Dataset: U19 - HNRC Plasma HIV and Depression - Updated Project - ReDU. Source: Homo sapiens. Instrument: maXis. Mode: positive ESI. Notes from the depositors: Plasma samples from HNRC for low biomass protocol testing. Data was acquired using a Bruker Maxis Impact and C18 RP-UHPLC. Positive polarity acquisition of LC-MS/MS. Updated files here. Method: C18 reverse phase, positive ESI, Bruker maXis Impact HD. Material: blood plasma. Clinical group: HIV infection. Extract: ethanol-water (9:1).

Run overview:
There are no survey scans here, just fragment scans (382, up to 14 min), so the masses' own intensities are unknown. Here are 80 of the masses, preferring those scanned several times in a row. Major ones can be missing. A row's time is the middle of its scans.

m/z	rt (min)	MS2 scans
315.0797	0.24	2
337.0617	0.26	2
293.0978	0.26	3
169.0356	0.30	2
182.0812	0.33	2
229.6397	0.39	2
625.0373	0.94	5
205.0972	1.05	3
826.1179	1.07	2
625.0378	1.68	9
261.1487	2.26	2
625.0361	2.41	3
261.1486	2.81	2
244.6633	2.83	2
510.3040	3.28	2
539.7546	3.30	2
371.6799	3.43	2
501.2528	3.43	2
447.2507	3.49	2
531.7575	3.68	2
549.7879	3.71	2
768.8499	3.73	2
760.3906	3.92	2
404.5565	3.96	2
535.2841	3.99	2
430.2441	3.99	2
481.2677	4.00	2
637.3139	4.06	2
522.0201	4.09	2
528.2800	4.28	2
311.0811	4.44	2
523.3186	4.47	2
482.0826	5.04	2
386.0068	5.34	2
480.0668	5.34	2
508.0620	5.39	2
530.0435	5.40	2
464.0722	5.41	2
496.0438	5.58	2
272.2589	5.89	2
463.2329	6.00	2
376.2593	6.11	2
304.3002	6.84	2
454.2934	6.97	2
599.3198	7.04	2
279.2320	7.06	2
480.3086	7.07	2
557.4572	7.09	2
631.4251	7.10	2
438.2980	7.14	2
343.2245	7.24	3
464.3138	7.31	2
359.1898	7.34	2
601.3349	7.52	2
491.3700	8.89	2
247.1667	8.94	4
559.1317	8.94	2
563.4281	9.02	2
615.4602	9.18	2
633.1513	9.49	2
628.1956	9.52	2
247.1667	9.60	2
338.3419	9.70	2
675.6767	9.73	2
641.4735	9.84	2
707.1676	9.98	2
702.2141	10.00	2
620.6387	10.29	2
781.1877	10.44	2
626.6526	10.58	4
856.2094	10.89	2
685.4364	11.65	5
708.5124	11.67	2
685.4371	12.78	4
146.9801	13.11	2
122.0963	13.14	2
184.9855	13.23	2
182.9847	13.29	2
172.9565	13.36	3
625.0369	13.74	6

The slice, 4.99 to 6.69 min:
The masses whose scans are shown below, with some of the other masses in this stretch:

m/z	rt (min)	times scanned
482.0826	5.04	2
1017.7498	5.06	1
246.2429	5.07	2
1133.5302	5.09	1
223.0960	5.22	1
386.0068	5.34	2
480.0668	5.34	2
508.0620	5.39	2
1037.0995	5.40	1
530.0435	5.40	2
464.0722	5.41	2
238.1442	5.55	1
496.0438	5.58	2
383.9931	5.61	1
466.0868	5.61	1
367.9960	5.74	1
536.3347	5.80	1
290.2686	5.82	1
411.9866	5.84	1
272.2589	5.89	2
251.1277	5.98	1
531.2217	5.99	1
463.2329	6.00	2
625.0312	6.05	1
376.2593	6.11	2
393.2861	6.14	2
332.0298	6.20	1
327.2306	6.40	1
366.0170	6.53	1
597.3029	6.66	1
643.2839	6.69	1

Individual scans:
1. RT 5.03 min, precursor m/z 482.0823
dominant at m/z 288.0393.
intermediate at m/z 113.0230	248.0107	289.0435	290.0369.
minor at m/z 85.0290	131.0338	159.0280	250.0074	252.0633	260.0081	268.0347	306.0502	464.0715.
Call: Ion formula probably C19H20ClF3NO8+. Estimated probability 0.65.
Peaks: 464.0715 C19H18ClF3NO7+ (loss of H2O); 306.0502 C13H12ClF3NO2+; 268.0347 C10H10ClF3NO2+; 248.0107 C12H7ClNO3+; 159.0280 C6H7O5+; 131.0338 C5H7O4+; 113.0230 C5H5O3+; 85.0290 C4H5O2+

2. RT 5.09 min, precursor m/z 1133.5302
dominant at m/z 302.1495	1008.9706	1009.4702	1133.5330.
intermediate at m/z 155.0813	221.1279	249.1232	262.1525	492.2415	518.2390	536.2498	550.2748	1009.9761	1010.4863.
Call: Low-mass fragments fit 155.0813 C7H11N2O2+.

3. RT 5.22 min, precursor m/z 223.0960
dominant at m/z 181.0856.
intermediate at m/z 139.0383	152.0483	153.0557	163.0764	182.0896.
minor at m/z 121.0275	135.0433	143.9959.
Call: Ion formula probably C12H15O4+. The call may need more than this one scan. Estimated probability 0.76.
Peaks: 181.0856 C10H13O3+ (loss of C2H2O); 139.0383 C7H7O3+ (loss of C5H8O); 135.0433 C8H7O2+ (loss of C4H8O2); 121.0275 C7H5O2+

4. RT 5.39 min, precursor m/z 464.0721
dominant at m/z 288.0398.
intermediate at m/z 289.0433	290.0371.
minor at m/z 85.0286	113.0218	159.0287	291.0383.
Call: Mass differences fit C6H8O6 to 288.0398. Tentative formulas, best first: C22H14N3O9+ 0.44.

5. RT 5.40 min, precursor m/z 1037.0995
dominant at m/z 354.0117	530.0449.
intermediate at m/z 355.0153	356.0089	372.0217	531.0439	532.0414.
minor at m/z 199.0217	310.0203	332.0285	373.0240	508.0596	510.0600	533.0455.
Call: Ion C40H34Cl2F6N2NaO18+, likely [2M+Na]+ of C20H17ClF3NO9; structure open. Another ion of the same compound would help confirm this. Estimated probability 0.83.

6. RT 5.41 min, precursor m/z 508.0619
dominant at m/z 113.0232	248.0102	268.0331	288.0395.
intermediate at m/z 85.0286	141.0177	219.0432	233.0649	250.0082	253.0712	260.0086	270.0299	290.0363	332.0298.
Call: Comes out with scan 5, and together they fit one molecule, C20H17ClF3NO9, as [2M+Na]+ there and [M+H]+ here. That would make the ion C20H18ClF3NO9+.
Peaks: 332.0298 C14H10ClF3NO3+; 290.0363 C18H9ClNO+; 260.0086 C11H6ClF3NO+; 248.0102 C12H7ClNO3+; 233.0649 C9H13O7+; 141.0177 C6H5O4+; 113.0232 C5H5O3+; 85.0286 C4H5O2+
Structure candidates for C20H17ClF3NO9 [M+H]+, most likely first: O=C1Nc2c(OC3OC(C(=O)O)C(O)C(O)C3O)cc(Cl)cc2C(C#CC2CC2)(C(F)(F)F)O1, p=0.47; O=C1Nc2cc(OC3OC(C(=O)O)C(O)C(O)C3O)c(Cl)cc2C(C#CC2CC2)(C(F)(F)F)O1 (in silico), p=0.03; something else, p=0.50

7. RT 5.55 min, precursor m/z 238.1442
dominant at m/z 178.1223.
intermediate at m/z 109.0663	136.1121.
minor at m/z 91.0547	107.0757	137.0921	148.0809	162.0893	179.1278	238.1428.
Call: Ion C13H20NO3+, likely [M+H]+ of C13H19NO3; structure open. Estimated probability 0.84.
Peaks: 238.1428 C13H20NO3+ (precursor); 178.1223 C11H16NO+ (loss of C2H4O2); 136.1121 C9H14N+; 91.0547 C7H7+

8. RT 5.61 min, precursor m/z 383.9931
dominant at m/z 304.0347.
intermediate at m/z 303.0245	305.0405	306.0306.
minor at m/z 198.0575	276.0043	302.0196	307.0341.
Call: No confident match or formula.

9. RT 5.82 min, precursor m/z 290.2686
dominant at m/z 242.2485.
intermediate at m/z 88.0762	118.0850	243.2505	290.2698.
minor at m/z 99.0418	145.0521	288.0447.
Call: Ion C16H36NO3+, likely [M+H]+ of C16H35NO3; structure open. Estimated probability 0.81. Likely class: Organonitrogen compounds.
Peaks: 290.2698 C16H36NO3+ (precursor); 242.2485 C15H32NO+ (loss of CH4O2); 88.0762 C4H10NO+
Structure candidates for C16H35NO3 [M+H]+, most likely first: N,N-bis(2-hydroxyethyl)dodecan-1-amine oxide, CCCCCCCCCCCC[N+]([O-])(CCO)CCO, p=0.46; something else, p=0.54

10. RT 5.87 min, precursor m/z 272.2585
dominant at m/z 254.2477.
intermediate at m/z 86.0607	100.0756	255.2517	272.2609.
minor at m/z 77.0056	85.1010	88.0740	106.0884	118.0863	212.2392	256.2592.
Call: Ion C16H34NO2+, likely [M+H]+ of C16H33NO2; structure open. Estimated probability 0.81.
Peaks: 272.2609 C16H34NO2+ (precursor); 254.2477 C16H32NO+ (loss of H2O); 118.0863 C5H12NO2+; 100.0756 C5H10NO+; 86.0607 C4H8NO+
Structure candidates for C16H33NO2 [M+H]+, most likely first: CCCCCCCCCCCCN1CCOC(O)C1 (in silico), p=0.11; something else, p=0.89

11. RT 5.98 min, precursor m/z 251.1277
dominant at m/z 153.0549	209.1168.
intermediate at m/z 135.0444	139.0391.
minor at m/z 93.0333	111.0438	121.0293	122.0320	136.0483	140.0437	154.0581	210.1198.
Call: Ion C14H19O4+, likely [M+H]+ of C14H18O4; structure open. Estimated probability 0.79.
Peaks: 209.1168 C12H17O3+ (loss of C2H2O); 153.0549 C8H9O3+ (loss of C6H10O); 139.0391 C7H7O3+; 135.0444 C8H7O2+; 121.0293 C7H5O2+

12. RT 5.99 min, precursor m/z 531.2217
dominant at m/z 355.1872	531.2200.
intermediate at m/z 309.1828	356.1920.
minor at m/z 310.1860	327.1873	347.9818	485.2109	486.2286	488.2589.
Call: Ion C26H36NaO10+, likely [M+Na]+ of C26H36O10; structure open. Estimated probability 0.90.
Peaks: 531.2200 C26H36NaO10+ (precursor); 355.1872 C20H28NaO4+; 309.1828 C19H26NaO2+

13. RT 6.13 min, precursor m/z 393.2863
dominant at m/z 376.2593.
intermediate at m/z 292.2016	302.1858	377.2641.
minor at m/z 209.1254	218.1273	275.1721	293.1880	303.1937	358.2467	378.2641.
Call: Tentatively CC(C)(C)C(=O)Nc1cc(NC(=O)C(C)(C)C)cc(NC(=O)C(C)(C)C)c1 (C21H33N3O3, [M+NH4]+). Estimated probability 0.67. Likely class: Benzene and substituted derivatives.
Peaks: 376.2593 C21H34N3O3+ (loss of NH3); 292.2016 C16H26N3O2+
Structure candidates for C21H33N3O3 [M+NH4]+, most likely first: CC(C)(C)C(=O)Nc1cc(NC(=O)C(C)(C)C)cc(NC(=O)C(C)(C)C)c1, p=0.67; N-[3,5-bis(2-methylbutanoylamino)phenyl]-2-methylbutanamide, CCC(C)C(=O)Nc1cc(NC(=O)C(C)CC)cc(NC(=O)C(C)CC)c1, p=0.05; something else, p=0.28

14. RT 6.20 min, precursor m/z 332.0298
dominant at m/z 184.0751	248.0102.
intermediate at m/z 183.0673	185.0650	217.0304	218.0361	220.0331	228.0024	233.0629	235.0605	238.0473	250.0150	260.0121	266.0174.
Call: Not annotated.

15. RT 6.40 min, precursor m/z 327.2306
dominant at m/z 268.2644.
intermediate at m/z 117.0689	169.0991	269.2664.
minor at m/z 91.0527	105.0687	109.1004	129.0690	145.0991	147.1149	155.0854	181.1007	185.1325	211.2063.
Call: Low-mass fragments fit 155.0854 C12H11+.

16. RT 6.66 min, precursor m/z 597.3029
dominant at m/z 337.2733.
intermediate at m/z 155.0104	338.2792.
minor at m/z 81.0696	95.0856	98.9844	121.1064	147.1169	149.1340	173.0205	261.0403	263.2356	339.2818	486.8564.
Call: Tentatively the lipid LPI 18:2 (C27H49O12P, [M+H]+). Estimated probability 0.66.
Peaks: 337.2733 C21H37O3+; 173.0205 C3H10O6P+; 155.0104 C3H8O5P+; 147.1169 C11H15+; 98.9844 H4O4P+; 95.0856 C7H11+; 81.0696 C6H9+

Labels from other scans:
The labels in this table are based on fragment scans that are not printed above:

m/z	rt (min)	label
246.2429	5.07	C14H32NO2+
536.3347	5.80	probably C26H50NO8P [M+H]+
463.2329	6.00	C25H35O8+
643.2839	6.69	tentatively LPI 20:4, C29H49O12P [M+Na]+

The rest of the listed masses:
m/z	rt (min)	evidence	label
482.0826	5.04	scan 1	tentatively C19H20ClF3NO8+
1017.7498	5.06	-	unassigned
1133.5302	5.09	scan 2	unassigned
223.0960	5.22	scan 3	tentatively C12H15O4+
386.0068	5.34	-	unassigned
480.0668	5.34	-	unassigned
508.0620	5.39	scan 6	probably C20H17ClF3NO9 [M+H]+
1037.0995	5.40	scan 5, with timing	probably [2M+Na]+ of the molecule that gives 508.0620 (C20H17ClF3NO9)
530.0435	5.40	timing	probably [M+Na]+ of the molecule that gives 508.0620 (C20H17ClF3NO9)
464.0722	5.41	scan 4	unassigned
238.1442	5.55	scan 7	probably C13H19NO3 [M+H]+
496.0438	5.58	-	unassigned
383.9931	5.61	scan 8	unassigned
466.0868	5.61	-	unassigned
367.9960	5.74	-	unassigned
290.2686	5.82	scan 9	probably C16H35NO3 [M+H]+
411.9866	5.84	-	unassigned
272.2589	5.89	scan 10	probably C16H33NO2 [M+H]+
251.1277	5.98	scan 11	probably C14H18O4 [M+H]+
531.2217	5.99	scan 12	probably C26H36O10 [M+Na]+
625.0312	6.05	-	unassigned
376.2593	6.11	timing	probably [M+H]+ of the molecule that gives 393.2861 (C21H33N3O3), usually a lab contaminant
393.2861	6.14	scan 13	tentatively CC(C)(C)C(=O)Nc1cc(NC(=O)C(C)(C)C)cc(NC(=O)C(C)(C)C)c1, C21H33N3O3 [M+NH4]+, usually a lab contaminant
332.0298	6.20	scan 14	unassigned
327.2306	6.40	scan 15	unassigned
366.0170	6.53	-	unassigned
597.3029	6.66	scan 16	tentatively LPI 18:2, C27H49O12P [M+H]+

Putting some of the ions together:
- At 5.39 min, 3 masses probably come from one molecule, C20H17ClF3NO9: 508.0620 [M+H]+, 530.0435 [M+Na]+ and 1037.0995 [2M+Na]+.
- At 6.14 min, 2 masses probably come from one molecule, tentatively CC(C)(C)C(=O)Nc1cc(NC(=O)C(C)(C)C)cc(NC(=O)C(C)(C)C)c1 (C21H33N3O3), usually a lab contaminant: 393.2861 [M+NH4]+ and 376.2593 [M+H]+.